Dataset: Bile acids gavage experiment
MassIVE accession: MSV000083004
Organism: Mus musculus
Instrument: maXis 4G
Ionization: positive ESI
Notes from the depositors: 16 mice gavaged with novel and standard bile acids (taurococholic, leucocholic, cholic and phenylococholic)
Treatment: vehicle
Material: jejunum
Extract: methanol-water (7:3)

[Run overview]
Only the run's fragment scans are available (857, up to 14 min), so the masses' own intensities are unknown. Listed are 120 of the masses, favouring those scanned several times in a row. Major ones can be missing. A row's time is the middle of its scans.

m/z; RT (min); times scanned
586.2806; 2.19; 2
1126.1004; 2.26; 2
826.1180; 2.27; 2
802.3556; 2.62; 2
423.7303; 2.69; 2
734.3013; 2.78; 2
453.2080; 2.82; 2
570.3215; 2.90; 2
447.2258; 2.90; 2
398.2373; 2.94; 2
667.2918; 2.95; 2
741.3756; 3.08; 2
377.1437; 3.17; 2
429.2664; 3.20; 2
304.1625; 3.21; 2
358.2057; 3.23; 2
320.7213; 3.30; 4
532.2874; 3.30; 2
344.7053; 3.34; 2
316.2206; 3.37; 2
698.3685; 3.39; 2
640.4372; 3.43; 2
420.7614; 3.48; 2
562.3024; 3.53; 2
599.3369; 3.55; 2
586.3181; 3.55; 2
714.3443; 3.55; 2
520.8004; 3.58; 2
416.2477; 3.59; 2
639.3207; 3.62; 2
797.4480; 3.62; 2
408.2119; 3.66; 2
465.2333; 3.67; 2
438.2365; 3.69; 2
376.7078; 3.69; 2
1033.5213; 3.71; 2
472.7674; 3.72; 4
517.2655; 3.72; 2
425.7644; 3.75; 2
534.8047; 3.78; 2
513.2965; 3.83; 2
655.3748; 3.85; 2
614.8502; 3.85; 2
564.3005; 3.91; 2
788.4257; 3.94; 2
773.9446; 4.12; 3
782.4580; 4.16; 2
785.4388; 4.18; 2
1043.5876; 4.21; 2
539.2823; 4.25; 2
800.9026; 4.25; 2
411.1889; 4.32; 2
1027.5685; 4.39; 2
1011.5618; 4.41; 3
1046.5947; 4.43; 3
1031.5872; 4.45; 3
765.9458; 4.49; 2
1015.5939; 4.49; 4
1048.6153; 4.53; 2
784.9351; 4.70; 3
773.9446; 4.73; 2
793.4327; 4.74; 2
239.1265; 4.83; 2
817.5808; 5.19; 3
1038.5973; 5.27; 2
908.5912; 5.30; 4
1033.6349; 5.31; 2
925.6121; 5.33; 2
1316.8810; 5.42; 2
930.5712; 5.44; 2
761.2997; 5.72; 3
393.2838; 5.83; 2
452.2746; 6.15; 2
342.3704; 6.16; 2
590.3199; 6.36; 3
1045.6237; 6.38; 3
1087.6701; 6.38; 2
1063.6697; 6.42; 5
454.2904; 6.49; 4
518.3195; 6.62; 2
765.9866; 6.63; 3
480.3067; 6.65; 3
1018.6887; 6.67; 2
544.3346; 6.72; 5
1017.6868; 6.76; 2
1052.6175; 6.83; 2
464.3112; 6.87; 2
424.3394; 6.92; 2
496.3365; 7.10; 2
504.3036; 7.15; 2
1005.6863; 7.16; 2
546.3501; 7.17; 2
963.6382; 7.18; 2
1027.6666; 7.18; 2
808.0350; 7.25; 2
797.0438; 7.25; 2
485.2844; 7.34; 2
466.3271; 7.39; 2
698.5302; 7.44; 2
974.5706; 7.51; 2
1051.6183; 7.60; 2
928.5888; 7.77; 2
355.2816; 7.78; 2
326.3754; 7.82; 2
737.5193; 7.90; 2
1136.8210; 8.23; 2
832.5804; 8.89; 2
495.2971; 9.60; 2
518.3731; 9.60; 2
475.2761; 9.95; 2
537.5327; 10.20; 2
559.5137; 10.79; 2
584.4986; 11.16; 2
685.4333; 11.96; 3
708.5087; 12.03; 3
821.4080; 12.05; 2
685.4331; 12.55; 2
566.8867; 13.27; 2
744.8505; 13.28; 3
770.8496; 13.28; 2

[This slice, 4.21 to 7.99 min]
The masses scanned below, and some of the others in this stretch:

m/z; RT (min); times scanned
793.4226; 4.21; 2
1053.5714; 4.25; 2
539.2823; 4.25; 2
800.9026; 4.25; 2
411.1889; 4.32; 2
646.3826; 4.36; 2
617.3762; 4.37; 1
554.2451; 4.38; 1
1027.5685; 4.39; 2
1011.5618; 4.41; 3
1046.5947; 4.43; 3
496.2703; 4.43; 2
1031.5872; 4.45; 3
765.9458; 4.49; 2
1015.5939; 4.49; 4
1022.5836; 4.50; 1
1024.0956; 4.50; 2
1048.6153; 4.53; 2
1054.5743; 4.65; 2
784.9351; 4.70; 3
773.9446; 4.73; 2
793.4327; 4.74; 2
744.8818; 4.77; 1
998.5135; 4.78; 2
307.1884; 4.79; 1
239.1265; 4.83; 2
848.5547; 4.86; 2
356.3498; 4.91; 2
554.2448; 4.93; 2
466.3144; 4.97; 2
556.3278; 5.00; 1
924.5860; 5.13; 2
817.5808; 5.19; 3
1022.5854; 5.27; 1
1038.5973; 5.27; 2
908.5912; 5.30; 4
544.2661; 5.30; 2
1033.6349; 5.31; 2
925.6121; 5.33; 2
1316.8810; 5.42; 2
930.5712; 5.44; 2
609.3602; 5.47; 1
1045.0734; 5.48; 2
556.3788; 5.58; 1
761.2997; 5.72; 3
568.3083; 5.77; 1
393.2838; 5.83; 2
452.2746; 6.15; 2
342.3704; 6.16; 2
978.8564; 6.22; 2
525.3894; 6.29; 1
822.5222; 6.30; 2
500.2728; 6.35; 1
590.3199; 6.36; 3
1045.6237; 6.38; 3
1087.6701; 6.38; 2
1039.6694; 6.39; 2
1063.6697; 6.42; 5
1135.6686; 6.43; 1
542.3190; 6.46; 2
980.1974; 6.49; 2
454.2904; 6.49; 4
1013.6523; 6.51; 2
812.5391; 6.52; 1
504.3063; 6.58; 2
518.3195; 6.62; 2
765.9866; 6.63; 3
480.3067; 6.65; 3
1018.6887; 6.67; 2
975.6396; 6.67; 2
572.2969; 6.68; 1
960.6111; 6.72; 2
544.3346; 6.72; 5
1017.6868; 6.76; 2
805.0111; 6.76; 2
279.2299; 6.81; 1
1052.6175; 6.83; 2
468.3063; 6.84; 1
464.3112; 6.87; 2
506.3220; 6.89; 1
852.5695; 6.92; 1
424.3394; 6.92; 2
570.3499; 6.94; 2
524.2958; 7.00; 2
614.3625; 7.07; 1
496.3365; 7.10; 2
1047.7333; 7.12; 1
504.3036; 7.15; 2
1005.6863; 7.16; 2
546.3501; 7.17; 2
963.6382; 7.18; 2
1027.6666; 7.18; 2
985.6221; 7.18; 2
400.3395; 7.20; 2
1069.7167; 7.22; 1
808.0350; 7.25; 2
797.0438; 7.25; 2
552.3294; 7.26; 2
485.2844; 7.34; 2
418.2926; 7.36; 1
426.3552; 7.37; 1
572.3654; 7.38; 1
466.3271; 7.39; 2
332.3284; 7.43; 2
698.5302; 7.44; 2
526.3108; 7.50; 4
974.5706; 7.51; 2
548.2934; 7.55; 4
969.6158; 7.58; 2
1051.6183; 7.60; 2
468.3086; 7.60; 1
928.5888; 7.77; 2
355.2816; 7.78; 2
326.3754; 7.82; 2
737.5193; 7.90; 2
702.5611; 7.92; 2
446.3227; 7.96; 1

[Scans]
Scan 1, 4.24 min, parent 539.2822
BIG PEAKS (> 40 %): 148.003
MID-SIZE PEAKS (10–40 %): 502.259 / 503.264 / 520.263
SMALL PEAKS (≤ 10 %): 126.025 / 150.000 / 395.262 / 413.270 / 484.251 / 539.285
Ion formula probably C26H45NNaO7S+. What was isolated is the M+1 isotope of that ion. Estimated probability 0.84.

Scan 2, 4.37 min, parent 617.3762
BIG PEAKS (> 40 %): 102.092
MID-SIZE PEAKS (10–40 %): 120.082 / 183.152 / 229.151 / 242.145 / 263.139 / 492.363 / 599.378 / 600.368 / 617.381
Small ions: 102.092 C5H12NO+.

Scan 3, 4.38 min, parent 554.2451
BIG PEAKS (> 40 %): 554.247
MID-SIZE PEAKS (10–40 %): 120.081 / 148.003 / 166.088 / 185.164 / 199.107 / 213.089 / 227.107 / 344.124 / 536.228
Small ions: 120.081 C8H10N+. Possible markers: 120.081 (phenylalanine immonium).

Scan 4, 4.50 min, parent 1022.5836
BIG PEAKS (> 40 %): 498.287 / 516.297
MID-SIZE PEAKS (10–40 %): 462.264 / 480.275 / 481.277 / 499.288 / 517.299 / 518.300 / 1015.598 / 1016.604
Ion formula probably C52H90N2NaO12S2+. What was isolated is the M+1 isotope of that ion. Estimated probability 0.80.

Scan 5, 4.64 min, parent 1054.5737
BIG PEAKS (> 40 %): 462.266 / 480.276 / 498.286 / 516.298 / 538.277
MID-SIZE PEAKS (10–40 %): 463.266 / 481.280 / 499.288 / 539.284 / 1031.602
The ion is C52H90N2NaO14S2+. What was isolated is the M+1 isotope of that ion. Estimated probability 0.98.

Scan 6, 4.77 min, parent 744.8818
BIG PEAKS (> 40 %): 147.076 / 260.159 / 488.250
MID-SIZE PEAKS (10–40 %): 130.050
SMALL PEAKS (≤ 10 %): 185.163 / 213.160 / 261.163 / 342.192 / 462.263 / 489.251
Small ions: 147.076 C5H11N2O3+, 130.050 C5H8NO3+.

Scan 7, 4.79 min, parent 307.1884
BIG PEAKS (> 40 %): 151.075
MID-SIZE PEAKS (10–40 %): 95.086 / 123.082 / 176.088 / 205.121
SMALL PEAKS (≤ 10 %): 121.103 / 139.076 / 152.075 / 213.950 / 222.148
Ion C18H27O4+, likely [M+H]+ of C18H26O4; structure open. Estimated probability 0.70.
Assigned peaks:
95.086 = C7H11+
139.076 = C8H11O2+
151.075 = C9H11O2+
Chance of each structure for C18H26O4 [M+H]+:
0.39 5'-Carboxy-gamma-chromanol, Cc1c(O)cc2c(c1C)OC(C)(CCCC(C)C(=O)O)CC2
0.61 other

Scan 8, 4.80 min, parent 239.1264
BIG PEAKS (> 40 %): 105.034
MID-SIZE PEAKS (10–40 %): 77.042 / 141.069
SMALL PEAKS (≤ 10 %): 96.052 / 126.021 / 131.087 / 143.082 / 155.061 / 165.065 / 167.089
Ion formula probably C13H19O4+. Estimated probability 0.66. Class: Benzene and substituted derivatives.
Assigned peaks:
105.034 = C7H5O+
Chance of each structure for C13H18O4 [M+H]+:
0.10 2,2-diethoxyethyl benzoate, CCOC(COC(=O)c1ccccc1)OCC
0.03 2-(2-hydroxypropoxy)propyl benzoate, CC(O)COC(C)COC(=O)c1ccccc1
0.87 other

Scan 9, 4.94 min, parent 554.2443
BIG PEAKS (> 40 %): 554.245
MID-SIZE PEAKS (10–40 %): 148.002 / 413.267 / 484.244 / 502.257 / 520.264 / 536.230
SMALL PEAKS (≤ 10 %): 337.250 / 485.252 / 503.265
Not annotated.

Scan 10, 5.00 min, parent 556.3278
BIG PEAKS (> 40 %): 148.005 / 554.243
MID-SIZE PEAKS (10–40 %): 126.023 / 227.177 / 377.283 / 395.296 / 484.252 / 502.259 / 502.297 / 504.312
Ion formula probably C29H50NO7S+.

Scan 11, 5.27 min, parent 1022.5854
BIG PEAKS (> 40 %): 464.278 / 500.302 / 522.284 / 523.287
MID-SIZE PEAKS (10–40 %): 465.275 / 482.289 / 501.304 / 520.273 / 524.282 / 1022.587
Ion formula probably C52H90N2NaO12S2+. What was isolated is the M+1 isotope of that ion.

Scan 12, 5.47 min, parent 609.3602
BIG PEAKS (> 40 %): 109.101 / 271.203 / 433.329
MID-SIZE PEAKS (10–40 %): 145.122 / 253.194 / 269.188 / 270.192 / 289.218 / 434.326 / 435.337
Ion formula probably C33H53O10+. Another ion of the same compound would help confirm this. Estimated probability 0.61.
Assigned peaks:
109.101 = C8H13+
145.122 = C8H17O2+
253.194 = C19H25+
289.218 = C19H29O2+
433.329 = C27H45O4+

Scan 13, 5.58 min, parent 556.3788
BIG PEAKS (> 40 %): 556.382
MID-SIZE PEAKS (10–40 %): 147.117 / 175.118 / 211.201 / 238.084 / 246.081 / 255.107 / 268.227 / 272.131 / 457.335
Small ions: 147.117 C11H15+.

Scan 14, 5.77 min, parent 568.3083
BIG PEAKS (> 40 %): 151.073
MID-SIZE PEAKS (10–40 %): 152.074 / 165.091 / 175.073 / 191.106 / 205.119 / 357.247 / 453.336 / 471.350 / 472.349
Ion formula probably C29H46NO10+. This scan alone may not settle the call. Much of the strong signal is not assigned to this ion.

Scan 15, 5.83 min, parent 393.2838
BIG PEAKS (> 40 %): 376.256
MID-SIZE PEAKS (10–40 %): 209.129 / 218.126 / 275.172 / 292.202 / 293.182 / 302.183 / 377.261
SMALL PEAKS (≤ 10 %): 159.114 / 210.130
Ion formula probably C21H37N4O3+. Another ion of the same compound would help confirm this.

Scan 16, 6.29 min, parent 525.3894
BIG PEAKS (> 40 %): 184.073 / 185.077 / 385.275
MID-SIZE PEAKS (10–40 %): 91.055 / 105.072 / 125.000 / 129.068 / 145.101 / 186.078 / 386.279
Small ions: 145.101 C11H13+.

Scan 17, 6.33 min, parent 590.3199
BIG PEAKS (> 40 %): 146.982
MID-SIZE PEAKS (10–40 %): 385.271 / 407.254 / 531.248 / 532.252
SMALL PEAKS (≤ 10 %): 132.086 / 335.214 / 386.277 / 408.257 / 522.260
A weak lead: LPC 22:6, C30H50NO7P, [M+Na]+. Estimated probability 0.64.
Assigned peaks:
146.982 = C2H5NaO4P+
531.248 = C27H41NaO7P+

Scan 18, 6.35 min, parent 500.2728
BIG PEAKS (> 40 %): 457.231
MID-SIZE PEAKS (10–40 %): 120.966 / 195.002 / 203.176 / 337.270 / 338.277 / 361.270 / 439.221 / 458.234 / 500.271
Ion C23H44NNaO7P+, likely [M+Na]+ of C23H44NO7P; structure open. Estimated probability 0.96.
Assigned peaks:
337.270 = C19H38NaO3+
361.270 = C21H38NaO3+
439.221 = C21H37NaO6P+
457.231 = C21H39NaO7P+
500.271 = C23H44NNaO7P+ (precursor)

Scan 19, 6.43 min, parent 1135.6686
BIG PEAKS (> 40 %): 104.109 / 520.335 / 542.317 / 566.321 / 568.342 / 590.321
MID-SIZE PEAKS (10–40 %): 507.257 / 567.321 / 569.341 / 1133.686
Comes out with scan 17, and the two masses fit one molecule, C30H50NO7P, as [M+Na]+ there and [2M+H]+ here. The ion is then C60H101N2O14P2+.

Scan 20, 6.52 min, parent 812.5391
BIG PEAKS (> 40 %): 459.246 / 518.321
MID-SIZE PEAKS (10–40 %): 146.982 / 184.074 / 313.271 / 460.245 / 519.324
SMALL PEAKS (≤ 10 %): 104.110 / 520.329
Ion formula probably C44H79NO10P+. This spectrum alone may not be enough to confirm it.

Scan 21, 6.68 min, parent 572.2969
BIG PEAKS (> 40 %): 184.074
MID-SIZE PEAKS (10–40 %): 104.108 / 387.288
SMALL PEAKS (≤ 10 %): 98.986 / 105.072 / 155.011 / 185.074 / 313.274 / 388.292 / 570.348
Ion formula probably C28H47NO9P+. Estimated probability 0.56.
Assigned peaks:
155.011 = C3H8O5P+
184.074 = C5H15NO4P+
313.274 = C19H37O3+
387.288 = C25H39O3+

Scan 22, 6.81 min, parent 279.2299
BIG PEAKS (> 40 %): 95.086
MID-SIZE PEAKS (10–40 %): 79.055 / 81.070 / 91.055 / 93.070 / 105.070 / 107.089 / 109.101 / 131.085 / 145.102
Likely the lipid FA 18:3 (C18H30O2, [M+H]+). Estimated probability 0.72.
Assigned peaks:
79.055 = C6H7+
81.070 = C6H9+
91.055 = C7H7+
93.070 = C7H9+
95.086 = C7H11+
105.070 = C8H9+
109.101 = C8H13+
131.085 = C10H11+
145.102 = C11H13+

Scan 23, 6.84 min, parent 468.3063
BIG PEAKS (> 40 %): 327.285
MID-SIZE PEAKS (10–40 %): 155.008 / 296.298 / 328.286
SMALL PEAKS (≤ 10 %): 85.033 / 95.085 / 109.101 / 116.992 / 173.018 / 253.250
The ion is C22H47NO7P+. This scan alone may not settle the call.

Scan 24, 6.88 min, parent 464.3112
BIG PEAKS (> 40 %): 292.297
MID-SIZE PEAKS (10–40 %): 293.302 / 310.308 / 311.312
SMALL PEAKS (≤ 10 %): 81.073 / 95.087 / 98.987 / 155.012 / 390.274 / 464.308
The ion is C23H47NO6P+. This scan alone may not settle the call.

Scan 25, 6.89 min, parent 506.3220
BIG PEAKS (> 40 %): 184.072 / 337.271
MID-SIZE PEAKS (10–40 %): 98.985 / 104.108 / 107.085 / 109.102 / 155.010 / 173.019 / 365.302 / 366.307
The ion is C25H49NO7P+. This scan alone may not settle the call.

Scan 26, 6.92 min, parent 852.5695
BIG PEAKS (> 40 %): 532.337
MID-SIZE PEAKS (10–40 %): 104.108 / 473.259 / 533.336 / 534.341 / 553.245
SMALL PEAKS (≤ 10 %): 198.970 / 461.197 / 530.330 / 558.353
Ion formula probably C47H83NO10P+. Estimated probability 0.57.
Assigned peaks:
461.197 = C28H29O6+
533.336 = C30H47NO7+•
553.245 = C27H40NO9P+•

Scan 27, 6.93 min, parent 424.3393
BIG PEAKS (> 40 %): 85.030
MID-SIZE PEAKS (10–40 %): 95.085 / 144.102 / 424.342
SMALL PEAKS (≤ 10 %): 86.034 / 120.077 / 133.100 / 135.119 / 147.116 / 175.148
The ion is C25H46NO4+. This scan alone may not settle the call.

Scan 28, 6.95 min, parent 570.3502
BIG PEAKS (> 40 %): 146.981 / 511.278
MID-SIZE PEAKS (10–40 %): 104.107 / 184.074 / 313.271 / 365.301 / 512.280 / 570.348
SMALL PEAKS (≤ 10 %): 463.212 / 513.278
A weak lead: LPC 20:2, C28H54NO7P, [M+Na]+. Estimated probability 0.51.
Assigned peaks:
104.107 = C5H14NO+
365.301 = C21H42NaO3+
511.278 = C25H45NaO7P+
570.348 = C28H54NNaO7P+ (precursor)

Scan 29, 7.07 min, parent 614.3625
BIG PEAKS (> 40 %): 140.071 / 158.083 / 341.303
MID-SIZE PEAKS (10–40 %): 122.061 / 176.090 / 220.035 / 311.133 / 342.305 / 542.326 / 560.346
Ion formula probably C28H57NO11P+. Another ion of the same compound would help confirm this. Estimated probability 0.71.
Assigned peaks:
122.061 = C7H8NO+
140.071 = C7H10NO2+
341.303 = C21H41O3+
542.326 = C28H49NO7P+

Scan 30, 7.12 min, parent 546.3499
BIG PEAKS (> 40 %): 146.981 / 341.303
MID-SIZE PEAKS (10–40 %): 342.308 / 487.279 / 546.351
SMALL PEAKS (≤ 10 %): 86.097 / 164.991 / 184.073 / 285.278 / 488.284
Likely the lipid LPC 18:0 (C26H54NO7P, [M+Na]+). Estimated probability 0.77.
Assigned peaks:
86.097 = C5H12N+
146.981 = C2H5NaO4P+
285.278 = C18H37O2+
487.279 = C23H45NaO7P+
546.351 = C26H54NNaO7P+ (precursor)

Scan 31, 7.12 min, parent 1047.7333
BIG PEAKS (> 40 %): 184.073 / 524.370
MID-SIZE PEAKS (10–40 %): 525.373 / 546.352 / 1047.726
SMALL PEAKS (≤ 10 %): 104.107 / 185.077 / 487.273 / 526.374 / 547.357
The ion is C52H109N2O14P2+. Much of the strong signal is not assigned to this ion.

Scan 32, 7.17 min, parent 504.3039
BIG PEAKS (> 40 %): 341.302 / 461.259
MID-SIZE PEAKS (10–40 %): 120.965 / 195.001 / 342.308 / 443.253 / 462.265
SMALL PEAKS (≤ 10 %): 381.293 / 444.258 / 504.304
The ion is C23H48NNaO7P+. This scan alone may not settle the call.

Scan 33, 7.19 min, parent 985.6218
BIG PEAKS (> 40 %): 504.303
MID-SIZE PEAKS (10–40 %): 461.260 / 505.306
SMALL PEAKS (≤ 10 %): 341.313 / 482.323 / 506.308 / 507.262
Ion formula probably C46H96N2NaO14P2+. Estimated probability 0.78.

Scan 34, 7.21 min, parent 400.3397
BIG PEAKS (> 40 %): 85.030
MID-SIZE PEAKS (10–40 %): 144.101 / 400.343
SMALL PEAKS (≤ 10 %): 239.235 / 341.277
The ion is C23H46NO4+. This scan alone may not settle the call.

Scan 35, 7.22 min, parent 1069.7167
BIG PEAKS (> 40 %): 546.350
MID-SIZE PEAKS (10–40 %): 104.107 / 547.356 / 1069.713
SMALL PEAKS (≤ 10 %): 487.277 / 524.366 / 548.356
The ion is C52H108N2NaO14P2+. Much of the strong signal is not assigned to this ion.

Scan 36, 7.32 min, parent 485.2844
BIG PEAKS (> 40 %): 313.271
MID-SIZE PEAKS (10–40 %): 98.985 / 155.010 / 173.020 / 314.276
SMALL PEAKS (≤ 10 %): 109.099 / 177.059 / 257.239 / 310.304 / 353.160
The ion is C22H46O9P+.

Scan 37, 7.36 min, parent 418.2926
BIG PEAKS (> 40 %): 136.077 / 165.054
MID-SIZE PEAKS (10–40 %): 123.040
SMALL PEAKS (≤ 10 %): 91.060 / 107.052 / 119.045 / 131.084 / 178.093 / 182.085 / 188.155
The ion is C25H40NO4+. This scan alone may not settle the call.

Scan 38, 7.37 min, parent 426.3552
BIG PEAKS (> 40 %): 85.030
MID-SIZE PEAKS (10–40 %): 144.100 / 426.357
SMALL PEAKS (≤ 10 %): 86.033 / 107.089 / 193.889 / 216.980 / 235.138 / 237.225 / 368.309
The ion is C25H48NO4+. This scan alone may not settle the call. Much of the strong signal is not assigned to this ion.

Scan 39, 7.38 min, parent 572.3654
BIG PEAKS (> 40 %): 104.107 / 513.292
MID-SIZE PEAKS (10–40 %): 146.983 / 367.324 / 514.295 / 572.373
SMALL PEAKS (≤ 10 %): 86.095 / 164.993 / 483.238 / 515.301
The ion is C28H56NNaO7P+. This scan alone may not settle the call.

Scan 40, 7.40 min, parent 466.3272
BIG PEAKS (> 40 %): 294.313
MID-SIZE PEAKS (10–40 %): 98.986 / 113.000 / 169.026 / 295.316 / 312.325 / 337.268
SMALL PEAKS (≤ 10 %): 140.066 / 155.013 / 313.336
The ion is C23H49NO6P+.

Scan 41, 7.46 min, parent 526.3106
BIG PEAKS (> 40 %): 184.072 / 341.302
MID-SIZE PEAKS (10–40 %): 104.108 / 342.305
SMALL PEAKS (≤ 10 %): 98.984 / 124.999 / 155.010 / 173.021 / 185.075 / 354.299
The ion is C24H49NO9P+.

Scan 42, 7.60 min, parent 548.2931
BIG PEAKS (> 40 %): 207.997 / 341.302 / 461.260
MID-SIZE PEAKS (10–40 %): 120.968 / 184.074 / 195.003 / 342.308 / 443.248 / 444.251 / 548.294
The ion is C24H48NNaO9P+.

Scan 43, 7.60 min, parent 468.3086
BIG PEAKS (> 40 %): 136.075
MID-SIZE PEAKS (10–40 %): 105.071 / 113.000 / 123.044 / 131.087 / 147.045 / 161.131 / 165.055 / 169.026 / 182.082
A weak lead: FA 20:4 amide of tyrosine, C29H41NO4, [M+H]+. This scan alone may not settle the call. Estimated probability 0.62.
Assigned peaks:
123.044 = C7H7O2+
136.075 = C8H10NO+
147.045 = C9H7O2+
165.055 = C9H9O3+

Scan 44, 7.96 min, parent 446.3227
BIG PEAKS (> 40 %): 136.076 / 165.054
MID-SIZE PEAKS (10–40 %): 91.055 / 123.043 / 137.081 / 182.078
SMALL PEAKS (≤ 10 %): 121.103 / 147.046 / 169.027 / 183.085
FA 18:1 amide of tyrosine, C27H43NO4, [M+H]+ (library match). The chain is known only by its carbons and double bonds.
Assigned peaks:
123.043 = C7H7O2+
136.076 = C8H10NO+
165.054 = C9H9O3+

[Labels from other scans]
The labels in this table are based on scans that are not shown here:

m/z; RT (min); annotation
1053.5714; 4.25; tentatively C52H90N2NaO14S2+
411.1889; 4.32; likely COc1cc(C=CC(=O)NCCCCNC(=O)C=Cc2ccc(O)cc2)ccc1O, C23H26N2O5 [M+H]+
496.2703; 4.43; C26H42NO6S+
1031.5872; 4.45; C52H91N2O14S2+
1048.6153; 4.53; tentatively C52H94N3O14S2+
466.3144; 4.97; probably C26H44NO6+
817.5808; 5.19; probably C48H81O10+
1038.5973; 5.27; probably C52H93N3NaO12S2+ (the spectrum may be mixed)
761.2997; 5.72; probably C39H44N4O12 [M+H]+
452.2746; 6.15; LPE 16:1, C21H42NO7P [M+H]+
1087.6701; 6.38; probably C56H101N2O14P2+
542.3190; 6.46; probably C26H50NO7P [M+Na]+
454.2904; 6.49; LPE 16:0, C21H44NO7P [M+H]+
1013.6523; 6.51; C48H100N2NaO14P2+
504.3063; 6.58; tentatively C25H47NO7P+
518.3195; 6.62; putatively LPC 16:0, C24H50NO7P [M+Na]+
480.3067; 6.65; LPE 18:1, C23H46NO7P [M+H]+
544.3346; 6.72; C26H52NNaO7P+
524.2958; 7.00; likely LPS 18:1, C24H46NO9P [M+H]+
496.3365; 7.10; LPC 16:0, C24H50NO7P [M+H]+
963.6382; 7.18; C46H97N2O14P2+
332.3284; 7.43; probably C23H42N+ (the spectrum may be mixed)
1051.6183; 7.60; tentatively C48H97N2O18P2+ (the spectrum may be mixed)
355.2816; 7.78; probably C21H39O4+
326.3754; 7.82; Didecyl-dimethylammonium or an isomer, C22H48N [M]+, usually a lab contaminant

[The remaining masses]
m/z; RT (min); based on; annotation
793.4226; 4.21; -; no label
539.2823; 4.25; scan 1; perhaps an isotope peak of C26H45NNaO7S+
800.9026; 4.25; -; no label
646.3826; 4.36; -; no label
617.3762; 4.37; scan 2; no label
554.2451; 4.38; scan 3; no label
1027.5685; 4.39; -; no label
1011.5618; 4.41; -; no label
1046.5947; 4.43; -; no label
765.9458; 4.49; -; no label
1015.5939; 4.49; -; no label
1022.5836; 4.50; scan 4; perhaps an isotope peak of C52H90N2NaO12S2+
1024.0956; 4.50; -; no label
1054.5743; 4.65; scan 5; perhaps an isotope peak of C52H90N2NaO14S2+
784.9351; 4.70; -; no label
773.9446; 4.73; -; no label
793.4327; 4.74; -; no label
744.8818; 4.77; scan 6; no label
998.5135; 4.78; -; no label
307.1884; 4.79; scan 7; probably C18H26O4 [M+H]+
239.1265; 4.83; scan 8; tentatively C13H19O4+
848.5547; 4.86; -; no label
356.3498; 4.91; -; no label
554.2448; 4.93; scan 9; no label
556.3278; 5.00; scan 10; tentatively C29H50NO7S+
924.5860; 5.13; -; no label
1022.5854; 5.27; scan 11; perhaps an isotope peak of C52H90N2NaO12S2+
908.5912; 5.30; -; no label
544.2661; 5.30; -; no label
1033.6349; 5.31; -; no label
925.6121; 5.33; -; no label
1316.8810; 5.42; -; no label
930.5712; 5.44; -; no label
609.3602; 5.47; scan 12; tentatively C33H53O10+
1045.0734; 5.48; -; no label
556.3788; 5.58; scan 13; no label
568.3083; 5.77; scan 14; tentatively C29H46NO10+ (the spectrum may be mixed)
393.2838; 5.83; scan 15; tentatively C21H37N4O3+
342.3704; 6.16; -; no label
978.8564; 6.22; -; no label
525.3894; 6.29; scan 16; no label
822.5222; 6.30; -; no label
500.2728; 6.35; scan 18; probably C23H44NO7P [M+Na]+
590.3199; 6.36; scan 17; tentatively LPC 22:6, C30H50NO7P [M+Na]+
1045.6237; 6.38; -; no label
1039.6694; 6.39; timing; probably [2M+H]+ of the molecule that gives 542.3190 (C26H50NO7P)
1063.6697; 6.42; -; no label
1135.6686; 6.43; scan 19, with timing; probably [2M+H]+ of the molecule that gives 590.3199 (tentatively LPC 22:6)
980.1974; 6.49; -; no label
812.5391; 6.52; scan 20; tentatively C44H79NO10P+
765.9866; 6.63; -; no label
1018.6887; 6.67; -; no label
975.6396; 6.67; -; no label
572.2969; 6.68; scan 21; tentatively C28H47NO9P+
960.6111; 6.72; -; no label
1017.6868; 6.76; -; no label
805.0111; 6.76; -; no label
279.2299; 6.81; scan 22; likely FA 18:3, C18H30O2 [M+H]+
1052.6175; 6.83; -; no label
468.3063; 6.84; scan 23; probably C22H47NO7P+
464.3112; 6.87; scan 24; probably C23H47NO6P+
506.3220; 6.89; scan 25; probably C25H49NO7P+
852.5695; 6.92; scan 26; tentatively C47H83NO10P+
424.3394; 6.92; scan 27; probably C25H46NO4+
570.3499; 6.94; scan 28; tentatively LPC 20:2, C28H54NO7P [M+Na]+
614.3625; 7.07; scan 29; tentatively C28H57NO11P+
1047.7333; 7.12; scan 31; probably C52H109N2O14P2+ (the spectrum may be mixed)
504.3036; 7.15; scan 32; probably C23H48NNaO7P+
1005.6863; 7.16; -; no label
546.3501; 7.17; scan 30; likely LPC 18:0, C26H54NO7P [M+Na]+
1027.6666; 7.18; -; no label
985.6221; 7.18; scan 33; tentatively C46H96N2NaO14P2+
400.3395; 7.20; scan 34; probably C23H46NO4+
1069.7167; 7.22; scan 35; probably C52H108N2NaO14P2+ (the spectrum may be mixed)
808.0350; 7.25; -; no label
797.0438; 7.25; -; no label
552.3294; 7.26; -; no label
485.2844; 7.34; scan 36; probably C22H46O9P+
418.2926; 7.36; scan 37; probably C25H40NO4+
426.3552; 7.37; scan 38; probably C25H48NO4+ (the spectrum may be mixed)
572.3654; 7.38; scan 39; probably C28H56NNaO7P+
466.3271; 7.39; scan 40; probably C23H49NO6P+
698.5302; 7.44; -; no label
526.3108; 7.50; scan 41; probably C24H49NO9P+
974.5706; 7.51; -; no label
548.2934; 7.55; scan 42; probably C24H48NNaO9P+
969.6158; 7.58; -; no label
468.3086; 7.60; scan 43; tentatively FA 20:4 amide of tyrosine, C29H41NO4 [M+H]+
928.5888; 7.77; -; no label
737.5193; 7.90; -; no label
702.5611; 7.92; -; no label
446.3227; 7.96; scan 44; putatively FA 18:1 amide of tyrosine, C27H43NO4 [M+H]+

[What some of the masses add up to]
- At 6.36 min, 2 masses probably come from one molecule, tentatively LPC 22:6 (C30H50NO7P): 590.3199 [M+Na]+ and 1135.6686 [2M+H]+.
- At 6.46 min, 2 masses probably come from one molecule, C26H50NO7P: 542.3190 [M+Na]+ and 1039.6694 [2M+H]+.